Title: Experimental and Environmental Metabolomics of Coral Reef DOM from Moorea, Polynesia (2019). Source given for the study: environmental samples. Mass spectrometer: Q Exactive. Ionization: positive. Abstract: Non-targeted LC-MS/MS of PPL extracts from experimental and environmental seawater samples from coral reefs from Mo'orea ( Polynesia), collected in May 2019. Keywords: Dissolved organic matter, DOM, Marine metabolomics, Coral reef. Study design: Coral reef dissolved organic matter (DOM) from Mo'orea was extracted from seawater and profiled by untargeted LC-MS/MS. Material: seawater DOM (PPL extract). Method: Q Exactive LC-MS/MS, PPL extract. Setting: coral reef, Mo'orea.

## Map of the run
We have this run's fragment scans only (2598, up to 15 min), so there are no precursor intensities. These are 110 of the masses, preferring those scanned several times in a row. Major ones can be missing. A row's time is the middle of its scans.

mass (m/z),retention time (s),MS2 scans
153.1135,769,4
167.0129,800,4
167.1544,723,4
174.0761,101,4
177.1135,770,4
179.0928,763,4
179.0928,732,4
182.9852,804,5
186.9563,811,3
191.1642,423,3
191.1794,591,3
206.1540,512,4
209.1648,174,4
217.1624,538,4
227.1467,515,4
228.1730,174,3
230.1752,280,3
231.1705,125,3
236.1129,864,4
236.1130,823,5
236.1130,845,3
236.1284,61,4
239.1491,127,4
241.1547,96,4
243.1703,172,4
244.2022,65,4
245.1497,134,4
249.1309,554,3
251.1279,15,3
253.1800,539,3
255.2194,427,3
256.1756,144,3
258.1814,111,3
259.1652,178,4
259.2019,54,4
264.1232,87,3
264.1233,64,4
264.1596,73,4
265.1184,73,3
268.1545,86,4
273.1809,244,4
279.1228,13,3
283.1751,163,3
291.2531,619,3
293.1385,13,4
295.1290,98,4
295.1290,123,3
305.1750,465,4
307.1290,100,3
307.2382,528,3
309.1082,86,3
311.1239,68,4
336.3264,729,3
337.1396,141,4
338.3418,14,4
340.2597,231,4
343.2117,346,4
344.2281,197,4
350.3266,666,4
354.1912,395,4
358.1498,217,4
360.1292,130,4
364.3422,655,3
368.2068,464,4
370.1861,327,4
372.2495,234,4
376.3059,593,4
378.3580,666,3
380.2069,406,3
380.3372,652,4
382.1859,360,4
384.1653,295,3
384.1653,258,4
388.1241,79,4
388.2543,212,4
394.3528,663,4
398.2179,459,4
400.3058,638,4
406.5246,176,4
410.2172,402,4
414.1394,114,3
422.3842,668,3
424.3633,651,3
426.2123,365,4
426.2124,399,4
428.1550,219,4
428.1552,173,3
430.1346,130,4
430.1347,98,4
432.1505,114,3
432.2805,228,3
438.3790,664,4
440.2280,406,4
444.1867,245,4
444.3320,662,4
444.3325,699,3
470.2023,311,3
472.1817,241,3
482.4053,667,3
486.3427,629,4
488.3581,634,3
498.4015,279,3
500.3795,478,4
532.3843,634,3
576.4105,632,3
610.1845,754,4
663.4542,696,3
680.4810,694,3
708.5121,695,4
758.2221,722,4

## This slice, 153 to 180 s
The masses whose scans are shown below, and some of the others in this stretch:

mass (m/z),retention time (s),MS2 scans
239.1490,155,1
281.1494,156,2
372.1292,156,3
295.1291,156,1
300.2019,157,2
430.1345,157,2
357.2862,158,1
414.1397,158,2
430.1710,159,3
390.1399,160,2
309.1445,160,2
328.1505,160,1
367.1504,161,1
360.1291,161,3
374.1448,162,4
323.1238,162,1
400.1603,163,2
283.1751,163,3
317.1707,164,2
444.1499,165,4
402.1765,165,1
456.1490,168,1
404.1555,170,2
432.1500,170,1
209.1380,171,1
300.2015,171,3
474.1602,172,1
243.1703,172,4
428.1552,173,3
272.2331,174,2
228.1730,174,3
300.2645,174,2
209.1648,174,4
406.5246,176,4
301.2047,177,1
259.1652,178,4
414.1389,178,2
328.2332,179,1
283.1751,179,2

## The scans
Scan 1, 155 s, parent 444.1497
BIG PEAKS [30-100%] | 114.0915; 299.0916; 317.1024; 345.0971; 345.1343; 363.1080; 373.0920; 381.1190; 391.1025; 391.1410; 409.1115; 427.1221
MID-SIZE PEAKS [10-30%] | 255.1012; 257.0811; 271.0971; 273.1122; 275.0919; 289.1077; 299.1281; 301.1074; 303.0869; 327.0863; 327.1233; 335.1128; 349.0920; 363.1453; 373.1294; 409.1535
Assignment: Ion formula C19H26NO11+; adduct and structure open.
Assigned peaks: m/z 255.1012 C16H15O3+ | m/z 271.0971 C16H15O4+ | m/z 273.1122 C16H17O4+ | m/z 275.0919 C15H15O5+ | m/z 289.1077 C16H17O5+ | m/z 299.0916 C17H15O5+ | m/z 299.1281 C18H19O4+ | m/z 301.1074 C17H17O5+ | m/z 303.0869 C16H15O6+ | m/z 317.1024 C17H17O6+ | m/z 327.0863 C18H15O6+ | m/z 335.1128 C17H19O7+ | m/z 345.0971 C18H17O7+ | m/z 349.0920 C17H17O8+ | m/z 363.1080 C18H19O8+ | m/z 373.0920 C19H17O8+ | m/z 381.1190 C18H21O9+ (CH5NO2 lost) | m/z 391.1025 C19H19O9+ (2 H2O + NH3 lost)

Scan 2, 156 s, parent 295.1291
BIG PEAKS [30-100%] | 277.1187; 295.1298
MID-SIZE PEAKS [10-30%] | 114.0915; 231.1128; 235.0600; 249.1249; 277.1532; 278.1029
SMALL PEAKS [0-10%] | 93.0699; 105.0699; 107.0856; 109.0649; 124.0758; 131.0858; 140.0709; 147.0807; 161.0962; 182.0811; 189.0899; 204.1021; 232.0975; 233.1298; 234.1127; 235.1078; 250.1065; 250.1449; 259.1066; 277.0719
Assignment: Ion formula C14H19N2O5+; adduct and structure open.
Assigned peaks: m/z 93.0699 C7H9+ | m/z 105.0699 C8H9+ | m/z 107.0856 C8H11+ | m/z 109.0649 C7H9O+ | m/z 114.0915 C6H12NO+ | m/z 124.0758 C7H10NO+ | m/z 131.0858 C10H11+ | m/z 140.0709 C7H10NO2+ | m/z 147.0807 C10H11O+ | m/z 161.0962 C11H13O+ | m/z 182.0811 C9H12NO3+ | m/z 204.1021 C12H14NO2+ (C2H5NO3 lost) | m/z 231.1128 C13H15N2O2+ (CH2O2 + H2O lost) | m/z 232.0975 C13H14NO3+ (CH5NO2 lost) | m/z 234.1127 C13H16NO3+ (CH3NO2 lost) | m/z 235.0600 C12H11O5+ (C2H8N2 lost) | m/z 235.1078 C12H15N2O3+ (C2H4O2 lost) | m/z 277.1187 C14H17N2O4+ (H2O lost) | m/z 278.1029 C14H16NO5+ (NH3 lost) | m/z 295.1298 precursor

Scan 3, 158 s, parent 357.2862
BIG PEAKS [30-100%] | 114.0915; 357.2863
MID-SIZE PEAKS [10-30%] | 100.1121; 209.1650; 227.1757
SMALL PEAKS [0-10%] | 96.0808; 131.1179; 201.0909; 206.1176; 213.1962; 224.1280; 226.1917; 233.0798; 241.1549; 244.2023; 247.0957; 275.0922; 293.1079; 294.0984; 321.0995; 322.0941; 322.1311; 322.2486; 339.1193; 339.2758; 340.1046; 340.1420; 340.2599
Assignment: Likely formula C18H36N4O3 ([M+H]+, ion C18H37N4O3+).
Assigned peaks: m/z 96.0808 C6H10N+ | m/z 100.1121 C6H14N+ | m/z 114.0915 C6H12NO+ | m/z 131.1179 C6H15N2O+ | m/z 209.1650 C12H21N2O+ | m/z 213.1962 C12H25N2O+ | m/z 226.1917 C12H24N3O+ | m/z 227.1757 C12H23N2O2+ | m/z 241.1549 C12H21N2O3+ | m/z 244.2023 C12H26N3O2+ | m/z 322.2486 C18H32N3O2+ (H2O + NH3 lost) | m/z 339.2758 C18H35N4O2+ (H2O lost) | m/z 340.2599 C18H34N3O3+ (NH3 lost) | m/z 357.2863 precursor

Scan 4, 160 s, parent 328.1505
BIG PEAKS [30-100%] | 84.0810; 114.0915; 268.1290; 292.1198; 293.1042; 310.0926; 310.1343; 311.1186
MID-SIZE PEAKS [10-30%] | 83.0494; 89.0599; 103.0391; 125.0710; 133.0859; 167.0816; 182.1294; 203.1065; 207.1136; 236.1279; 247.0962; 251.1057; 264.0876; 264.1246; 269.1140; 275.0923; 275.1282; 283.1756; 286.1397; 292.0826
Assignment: Neutral losses: C2H2O to 286.1397, C2H4O2 to 268.1290, C8H13NO5 to 125.0710. By mass alone: 167.0816 C8H11N2O2+, 133.0859 C6H13O3+, 125.0710 C6H9N2O+, 114.0915 C6H12NO+, 103.0391 C4H7O3+, 89.0599 C4H9O2+, 84.0810 C5H10N+, 83.0494 C5H7O+. Possible markers: 89.0599 (polyethylene glycol unit), 84.0810 (lysine or pipecolate immonium). No formula scored well. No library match.

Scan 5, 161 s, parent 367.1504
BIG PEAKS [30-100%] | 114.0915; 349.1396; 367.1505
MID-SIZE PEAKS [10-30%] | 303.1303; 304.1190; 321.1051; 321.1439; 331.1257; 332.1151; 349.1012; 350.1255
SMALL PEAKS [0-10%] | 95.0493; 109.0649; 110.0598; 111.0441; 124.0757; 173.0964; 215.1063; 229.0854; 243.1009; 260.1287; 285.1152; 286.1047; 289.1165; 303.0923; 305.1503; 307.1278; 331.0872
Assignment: [M+H]+ of C17H22N2O7; best candidate, uncertain: Tryptophan 2-C-mannoside, NC(Cc1c(C2OC(CO)C(O)C(O)C2O)[nH]c2ccccc12)C(=O)O. This scan alone may not settle the call.
Assigned peaks: m/z 95.0493 C6H7O+ | m/z 109.0649 C7H9O+ | m/z 110.0598 C6H8NO+ | m/z 111.0441 C6H7O2+ | m/z 114.0915 C6H12NO+ | m/z 124.0757 C7H10NO+ | m/z 173.0964 C12H13O+ | m/z 215.1063 C14H15O2+ | m/z 229.0854 C14H13O3+ | m/z 243.1009 C15H15O3+ | m/z 260.1287 C15H18NO3+ | m/z 286.1047 C13H18O7+• | m/z 289.1165 C12H19NO7+• | m/z 304.1190 C16H18NO5+ (CH5NO2 lost) | m/z 305.1503 C16H21N2O4+ (CH2O3 lost) | m/z 321.1439 C16H21N2O5+ (CH2O2 lost) | m/z 349.1396 C17H21N2O6+ (H2O lost) | m/z 367.1505 precursor
Structure candidates for C17H22N2O7 [M+H]+, most likely first: Tryptophan 2-C-mannoside, NC(Cc1c(C2OC(CO)C(O)C(O)C2O)[nH]c2ccccc12)C(=O)O, p=55% | O=C(O)C1Cc2c([nH]c3ccccc23)C(C(O)C(O)C(O)C(O)CO)N1, p=9% | 1-beta-D-Glucopyranosyl-L-tryptophan, NC(Cc1cn(C2OC(CO)C(O)C(O)C2O)c2ccccc12)C(=O)O, p=5% | not listed, p=31%

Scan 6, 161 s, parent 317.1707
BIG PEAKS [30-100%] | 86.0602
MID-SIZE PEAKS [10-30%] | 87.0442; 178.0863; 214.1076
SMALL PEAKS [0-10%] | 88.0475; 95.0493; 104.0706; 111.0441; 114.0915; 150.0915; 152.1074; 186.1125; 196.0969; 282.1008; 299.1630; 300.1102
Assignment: Likely formula C14H24N2O6 ([M+H]+, ion C14H25N2O6+). Class: Carboxylic acids and derivatives.
Assigned peaks: m/z 86.0602 C4H8NO+ | m/z 87.0442 C4H7O2+ | m/z 114.0915 C6H12NO+ | m/z 150.0915 C9H12NO+ | m/z 196.0969 C10H14NO3+ | m/z 214.1076 C10H16NO4+
Structure candidates for C14H24N2O6 [M+H]+, most likely first: 4-{5-[(3-carboxypropyl)carbamoyl]pentanamido}butanoic acid, O=C(O)CCCNC(=O)CCCCC(=O)NCCCC(=O)O, p=52% | not listed, p=48%

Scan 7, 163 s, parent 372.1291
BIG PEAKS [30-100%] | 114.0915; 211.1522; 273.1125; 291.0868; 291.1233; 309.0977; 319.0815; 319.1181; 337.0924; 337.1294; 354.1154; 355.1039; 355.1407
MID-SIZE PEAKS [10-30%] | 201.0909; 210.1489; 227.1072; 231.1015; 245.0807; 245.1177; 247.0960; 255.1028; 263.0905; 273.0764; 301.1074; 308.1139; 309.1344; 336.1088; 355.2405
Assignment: Ion formula C16H22NO9+; adduct and structure open.
Assigned peaks: m/z 201.0909 C13H13O2+ | m/z 210.1489 C12H20NO2+ | m/z 227.1072 C15H15O2+ | m/z 231.1015 C14H15O3+ | m/z 245.0807 C14H13O4+ | m/z 245.1177 C15H17O3+ | m/z 247.0960 C14H15O4+ | m/z 273.0764 C15H13O5+ | m/z 291.0868 C15H15O6+ | m/z 308.1139 C15H18NO6+ (CH2O2 + H2O lost) | m/z 309.0977 C15H17O7+ (CH5NO2 lost) | m/z 319.0815 C16H15O7+ (2 H2O + NH3 lost) | m/z 336.1088 C16H18NO7+ (2 H2O lost) | m/z 337.0924 C16H17O8+ (H2O + NH3 lost)

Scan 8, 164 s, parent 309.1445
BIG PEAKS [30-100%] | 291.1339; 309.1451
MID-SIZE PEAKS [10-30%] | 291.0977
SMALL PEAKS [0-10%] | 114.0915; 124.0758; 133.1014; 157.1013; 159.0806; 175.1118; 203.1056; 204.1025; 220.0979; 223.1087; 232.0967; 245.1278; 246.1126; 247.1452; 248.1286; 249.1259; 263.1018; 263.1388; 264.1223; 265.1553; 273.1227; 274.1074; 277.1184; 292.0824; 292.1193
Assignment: Ion formula C15H21N2O5+; adduct and structure open.
Assigned peaks: m/z 114.0915 C6H12NO+ | m/z 124.0758 C7H10NO+ | m/z 133.1014 C10H13+ | m/z 157.1013 C12H13+ | m/z 159.0806 C11H11O+ | m/z 175.1118 C12H15O+ | m/z 204.1025 C12H14NO2+ | m/z 220.0979 C12H14NO3+ (C3H7NO2 lost) | m/z 223.1087 C11H15N2O3+ (C4H6O2 lost) | m/z 232.0967 C13H14NO3+ (C2H7NO2 lost) | m/z 245.1278 C14H17N2O2+ (CH2O2 + H2O lost) | m/z 246.1126 C14H16NO3+ (CH5NO2 lost) | m/z 247.1452 C14H19N2O2+ (CH2O3 lost) | m/z 248.1286 C14H18NO3+ (CH3NO2 lost) | m/z 263.1388 C14H19N2O3+ (CH2O2 lost) | m/z 264.1223 C14H18NO4+ (CH3NO lost) | m/z 265.1553 C14H21N2O3+ (CO2 lost) | m/z 273.1227 C15H17N2O3+ (2 H2O lost) | m/z 274.1074 C15H16NO4+ (H2O + NH3 lost) | m/z 277.1184 C14H17N2O4+ (CH4O lost) | m/z 291.1339 C15H19N2O4+ (H2O lost) | m/z 309.1451 precursor

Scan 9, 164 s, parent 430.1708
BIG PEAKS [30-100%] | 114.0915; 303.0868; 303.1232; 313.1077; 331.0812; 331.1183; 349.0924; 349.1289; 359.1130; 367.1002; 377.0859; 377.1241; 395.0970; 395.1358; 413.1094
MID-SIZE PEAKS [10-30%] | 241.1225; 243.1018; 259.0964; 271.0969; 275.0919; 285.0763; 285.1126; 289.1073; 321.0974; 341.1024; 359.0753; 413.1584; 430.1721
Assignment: Ion formula C19H28NO10+; adduct and structure open.
Assigned peaks: m/z 241.1225 C16H17O2+ | m/z 271.0969 C16H15O4+ | m/z 285.0763 C16H13O5+ | m/z 285.1126 C17H17O4+ | m/z 289.1073 C16H17O5+ | m/z 303.0868 C16H15O6+ | m/z 303.1232 C17H19O5+ | m/z 313.1077 C18H17O5+ | m/z 321.0974 C16H17O7+ | m/z 331.0812 C17H15O7+ | m/z 331.1183 C18H19O6+ | m/z 341.1024 C19H17O6+ | m/z 349.0924 C17H17O8+ | m/z 349.1289 C18H21O7+ | m/z 359.1130 C19H19O7+ | m/z 377.1241 C19H21O8+ (2 H2O + NH3 lost) | m/z 430.1721 precursor

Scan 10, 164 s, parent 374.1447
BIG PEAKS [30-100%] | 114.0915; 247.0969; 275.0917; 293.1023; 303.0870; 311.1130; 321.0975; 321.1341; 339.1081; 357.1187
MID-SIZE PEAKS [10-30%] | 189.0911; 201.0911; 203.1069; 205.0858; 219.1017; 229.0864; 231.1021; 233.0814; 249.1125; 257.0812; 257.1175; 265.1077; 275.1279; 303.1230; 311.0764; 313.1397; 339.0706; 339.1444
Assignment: Ion formula C16H24NO9+; adduct and structure open.
Assigned peaks: m/z 189.0911 C12H13O2+ | m/z 201.0911 C13H13O2+ | m/z 203.1069 C13H15O2+ | m/z 205.0858 C12H13O3+ | m/z 219.1017 C13H15O3+ | m/z 229.0864 C14H13O3+ | m/z 231.1021 C14H15O3+ | m/z 233.0814 C13H13O4+ | m/z 247.0969 C14H15O4+ | m/z 249.1125 C14H17O4+ | m/z 257.0812 C15H13O4+ | m/z 265.1077 C14H17O5+ | m/z 275.0917 C15H15O5+ | m/z 293.1023 C15H17O6+ | m/z 303.0870 C16H15O6+ | m/z 311.0764 C14H15O8+ | m/z 311.1130 C15H19O7+ (CH5NO2 lost) | m/z 321.0975 C16H17O7+ (2 H2O + NH3 lost) | m/z 339.1081 C16H19O8+ (H2O + NH3 lost) | m/z 357.1187 C16H21O9+ (NH3 lost)

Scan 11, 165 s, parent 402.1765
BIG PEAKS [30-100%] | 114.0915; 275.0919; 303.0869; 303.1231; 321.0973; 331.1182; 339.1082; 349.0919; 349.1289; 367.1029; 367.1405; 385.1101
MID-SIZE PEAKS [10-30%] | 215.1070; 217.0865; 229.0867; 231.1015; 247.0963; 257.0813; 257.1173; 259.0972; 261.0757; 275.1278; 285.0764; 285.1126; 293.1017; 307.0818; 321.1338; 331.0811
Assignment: Ion formula C18H28NO9+; adduct and structure open.
Assigned peaks: m/z 215.1070 C14H15O2+ | m/z 217.0865 C13H13O3+ | m/z 257.0813 C15H13O4+ | m/z 257.1173 C16H17O3+ | m/z 259.0972 C15H15O4+ | m/z 275.0919 C15H15O5+ | m/z 275.1278 C16H19O4+ | m/z 285.0764 C16H13O5+ | m/z 285.1126 C17H17O4+ | m/z 293.1017 C15H17O6+ | m/z 303.0869 C16H15O6+ | m/z 303.1231 C17H19O5+ | m/z 307.0818 C15H15O7+ | m/z 321.0973 C16H17O7+ | m/z 321.1338 C17H21O6+ | m/z 331.1182 C18H19O6+ | m/z 339.1082 C16H19O8+ | m/z 349.1289 C18H21O7+ (2 H2O + NH3 lost)

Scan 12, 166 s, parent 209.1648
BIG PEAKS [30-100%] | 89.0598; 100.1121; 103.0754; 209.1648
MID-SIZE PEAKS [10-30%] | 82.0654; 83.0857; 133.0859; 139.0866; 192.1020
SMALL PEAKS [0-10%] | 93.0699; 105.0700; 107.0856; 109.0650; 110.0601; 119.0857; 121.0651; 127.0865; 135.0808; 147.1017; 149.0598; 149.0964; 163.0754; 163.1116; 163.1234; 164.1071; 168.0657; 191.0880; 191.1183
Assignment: Ion formula C12H21N2O+; adduct and structure open. This scan alone may not settle the call.

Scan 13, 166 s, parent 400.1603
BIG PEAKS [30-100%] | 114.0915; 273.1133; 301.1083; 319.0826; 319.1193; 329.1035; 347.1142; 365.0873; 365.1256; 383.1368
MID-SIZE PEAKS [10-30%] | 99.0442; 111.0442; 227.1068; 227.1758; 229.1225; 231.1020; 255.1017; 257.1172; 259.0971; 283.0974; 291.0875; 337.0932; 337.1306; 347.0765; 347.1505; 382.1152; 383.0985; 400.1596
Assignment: Ion formula C18H26NO9+; adduct and structure open.

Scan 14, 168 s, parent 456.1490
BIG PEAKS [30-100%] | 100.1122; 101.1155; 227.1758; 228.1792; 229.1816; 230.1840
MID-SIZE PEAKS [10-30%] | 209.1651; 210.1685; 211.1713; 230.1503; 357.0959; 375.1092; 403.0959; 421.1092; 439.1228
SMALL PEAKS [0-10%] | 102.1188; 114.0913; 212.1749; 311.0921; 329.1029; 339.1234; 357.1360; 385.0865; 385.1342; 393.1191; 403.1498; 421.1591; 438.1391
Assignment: Best ion formula, uncertain: C20H26NO11+. Some main peaks are unassigned, so the spectrum may be mixed.

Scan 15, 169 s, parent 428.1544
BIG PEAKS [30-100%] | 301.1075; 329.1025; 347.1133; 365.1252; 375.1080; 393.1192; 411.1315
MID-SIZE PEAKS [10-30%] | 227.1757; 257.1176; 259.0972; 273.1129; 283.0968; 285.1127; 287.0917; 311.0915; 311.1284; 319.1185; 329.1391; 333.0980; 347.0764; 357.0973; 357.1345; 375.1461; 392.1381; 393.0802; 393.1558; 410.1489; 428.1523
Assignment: Likely formula C19H22O10 ([M+NH4]+, ion C19H26NO10+).
Assigned peaks: m/z 257.1176 C16H17O3+ | m/z 259.0972 C15H15O4+ | m/z 273.1129 C16H17O4+ | m/z 283.0968 C17H15O4+ | m/z 285.1127 C17H17O4+ | m/z 287.0917 C16H15O5+ | m/z 301.1075 C17H17O5+ | m/z 311.0915 C18H15O5+ | m/z 319.1185 C17H19O6+ | m/z 329.1025 C18H17O6+ | m/z 333.0980 C17H17O7+ | m/z 347.0764 C17H15O8+ | m/z 347.1133 C18H19O7+ | m/z 357.0973 C19H17O7+ | m/z 375.1080 C19H19O8+ (2 H2O + NH3 lost) | m/z 393.1192 C19H21O9+ (H2O + NH3 lost) | m/z 428.1523 precursor

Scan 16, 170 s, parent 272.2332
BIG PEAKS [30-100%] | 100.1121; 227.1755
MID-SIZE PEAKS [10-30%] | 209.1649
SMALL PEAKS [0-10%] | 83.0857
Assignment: Best ion formula, uncertain: C14H30N3O2+. This scan alone may not settle the call.
Assigned peaks: m/z 100.1121 C6H14N+ | m/z 209.1649 C12H21N2O+ | m/z 227.1755 C12H23N2O2+ (C2H7N lost)

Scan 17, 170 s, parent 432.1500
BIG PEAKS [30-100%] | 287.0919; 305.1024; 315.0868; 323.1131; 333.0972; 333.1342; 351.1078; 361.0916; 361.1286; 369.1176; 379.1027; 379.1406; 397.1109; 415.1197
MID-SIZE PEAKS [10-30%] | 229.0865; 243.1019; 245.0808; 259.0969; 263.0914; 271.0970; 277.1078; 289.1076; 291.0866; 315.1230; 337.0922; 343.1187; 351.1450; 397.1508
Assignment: Likely formula C18H22O11 ([M+NH4]+, ion C18H26NO11+).
Assigned peaks: m/z 229.0865 C14H13O3+ | m/z 243.1019 C15H15O3+ | m/z 259.0969 C15H15O4+ | m/z 263.0914 C14H15O5+ | m/z 271.0970 C16H15O4+ | m/z 277.1078 C15H17O5+ | m/z 287.0919 C16H15O5+ | m/z 289.1076 C16H17O5+ | m/z 291.0866 C15H15O6+ | m/z 305.1024 C16H17O6+ | m/z 315.0868 C17H15O6+ | m/z 323.1131 C16H19O7+ | m/z 333.0972 C17H17O7+ | m/z 337.0922 C16H17O8+ | m/z 351.1078 C17H19O8+ | m/z 361.0916 C18H17O8+ | m/z 369.1176 C17H21O9+ (CH5NO2 lost) | m/z 379.1027 C18H19O9+ (2 H2O + NH3 lost)

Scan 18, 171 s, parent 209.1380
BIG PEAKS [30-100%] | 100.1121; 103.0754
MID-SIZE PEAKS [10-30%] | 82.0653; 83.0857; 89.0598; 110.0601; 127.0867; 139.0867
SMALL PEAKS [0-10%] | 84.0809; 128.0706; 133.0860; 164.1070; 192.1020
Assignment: Ion formula C9H21O5+; adduct and structure open. This scan alone may not settle the call.

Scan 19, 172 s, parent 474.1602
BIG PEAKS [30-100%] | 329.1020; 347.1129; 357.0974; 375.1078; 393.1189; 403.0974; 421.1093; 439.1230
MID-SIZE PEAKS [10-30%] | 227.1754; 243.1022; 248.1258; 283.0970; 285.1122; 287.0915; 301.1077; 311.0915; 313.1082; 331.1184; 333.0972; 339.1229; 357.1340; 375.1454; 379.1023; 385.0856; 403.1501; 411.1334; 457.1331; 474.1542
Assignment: Likely formula C20H24O12 ([M+NH4]+, ion C20H28NO12+).
Assigned peaks: m/z 243.1022 C15H15O3+ | m/z 283.0970 C17H15O4+ | m/z 285.1122 C17H17O4+ | m/z 301.1077 C17H17O5+ | m/z 311.0915 C18H15O5+ | m/z 313.1082 C18H17O5+ | m/z 329.1020 C18H17O6+ | m/z 331.1184 C18H19O6+ | m/z 333.0972 C17H17O7+ | m/z 347.1129 C18H19O7+ | m/z 357.0974 C19H17O7+ | m/z 375.1078 C19H19O8+ | m/z 379.1023 C18H19O9+ | m/z 393.1189 C19H21O9+ | m/z 439.1230 C20H23O11+ (H2O + NH3 lost) | m/z 457.1331 C20H25O12+ (NH3 lost)

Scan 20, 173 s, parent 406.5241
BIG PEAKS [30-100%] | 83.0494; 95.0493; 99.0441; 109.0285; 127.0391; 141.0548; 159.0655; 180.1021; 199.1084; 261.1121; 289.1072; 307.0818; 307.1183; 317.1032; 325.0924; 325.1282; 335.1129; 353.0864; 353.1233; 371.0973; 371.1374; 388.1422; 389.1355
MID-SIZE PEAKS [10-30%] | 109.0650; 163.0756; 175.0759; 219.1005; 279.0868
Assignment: By mass alone: 159.0655 C7H11O4+, 141.0548 C7H9O3+, 127.0391 C6H7O3+, 109.0650 C7H9O+, 109.0285 C6H5O2+, 99.0441 C5H7O2+, 95.0493 C6H7O+, 83.0494 C5H7O+. No formula scored well. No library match.

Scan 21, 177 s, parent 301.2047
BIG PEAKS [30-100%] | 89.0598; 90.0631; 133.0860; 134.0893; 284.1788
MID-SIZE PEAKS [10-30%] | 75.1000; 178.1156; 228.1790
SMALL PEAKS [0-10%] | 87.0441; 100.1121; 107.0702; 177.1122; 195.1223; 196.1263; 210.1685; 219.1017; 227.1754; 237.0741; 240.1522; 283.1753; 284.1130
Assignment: Ion formula C12H30NO7+; adduct and structure open. The selected precursor is its M+1 isotope peak.

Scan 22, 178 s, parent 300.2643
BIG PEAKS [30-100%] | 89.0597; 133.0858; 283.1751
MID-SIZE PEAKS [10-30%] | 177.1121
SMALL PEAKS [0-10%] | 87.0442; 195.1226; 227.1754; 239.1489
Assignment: By mass alone: 89.0597 C4H9O2+. Possible markers: 89.0597 (polyethylene glycol unit). No formula scored well. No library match.

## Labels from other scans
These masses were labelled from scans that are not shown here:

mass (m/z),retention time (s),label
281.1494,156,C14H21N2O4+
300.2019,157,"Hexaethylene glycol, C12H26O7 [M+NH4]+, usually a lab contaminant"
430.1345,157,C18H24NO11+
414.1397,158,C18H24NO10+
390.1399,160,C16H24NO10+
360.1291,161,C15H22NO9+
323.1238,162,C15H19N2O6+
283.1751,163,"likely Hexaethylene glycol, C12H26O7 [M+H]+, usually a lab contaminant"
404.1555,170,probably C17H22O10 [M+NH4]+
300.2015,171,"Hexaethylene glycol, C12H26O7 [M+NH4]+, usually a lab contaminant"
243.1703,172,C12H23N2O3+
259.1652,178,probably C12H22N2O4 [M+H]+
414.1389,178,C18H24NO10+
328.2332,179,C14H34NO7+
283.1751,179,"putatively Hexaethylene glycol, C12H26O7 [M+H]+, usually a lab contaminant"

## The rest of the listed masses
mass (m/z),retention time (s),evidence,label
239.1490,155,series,"probably an ethoxylated polymer, in a series 44.026 Da apart in neutral mass"
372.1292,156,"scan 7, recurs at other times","C16H22NO9+ (perhaps background, or a peak's tail)"
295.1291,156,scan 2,C14H19N2O5+
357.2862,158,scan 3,probably C18H36N4O3 [M+H]+
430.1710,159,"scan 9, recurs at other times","C19H28NO10+ (perhaps background, or a peak's tail)"
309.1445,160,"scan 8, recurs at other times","C15H21N2O5+ (perhaps background, or a peak's tail)"
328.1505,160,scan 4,not assigned
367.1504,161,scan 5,"tentatively Tryptophan 2-C-mannoside, C17H22N2O7 [M+H]+"
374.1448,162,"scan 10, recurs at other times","C16H24NO9+ (perhaps background, or a peak's tail)"
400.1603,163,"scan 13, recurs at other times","probably C18H26NO9+ (perhaps background, or a peak's tail)"
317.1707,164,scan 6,probably C14H24N2O6 [M+H]+
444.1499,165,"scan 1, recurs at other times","C19H26NO11+ (perhaps background, or a peak's tail)"
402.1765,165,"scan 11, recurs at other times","C18H28NO9+ (perhaps background, or a peak's tail)"
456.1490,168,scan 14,tentatively C20H26NO11+ (the spectrum may be mixed)
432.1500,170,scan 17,probably C18H22O11 [M+NH4]+
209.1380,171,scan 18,probably C9H21O5+
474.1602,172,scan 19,probably C20H24O12 [M+NH4]+
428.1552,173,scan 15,probably C19H22O10 [M+NH4]+
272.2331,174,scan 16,tentatively C14H30N3O2+
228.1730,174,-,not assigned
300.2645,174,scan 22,not assigned
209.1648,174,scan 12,probably C12H21N2O+
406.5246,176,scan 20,not assigned
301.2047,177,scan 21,perhaps an isotope peak of C12H30NO7+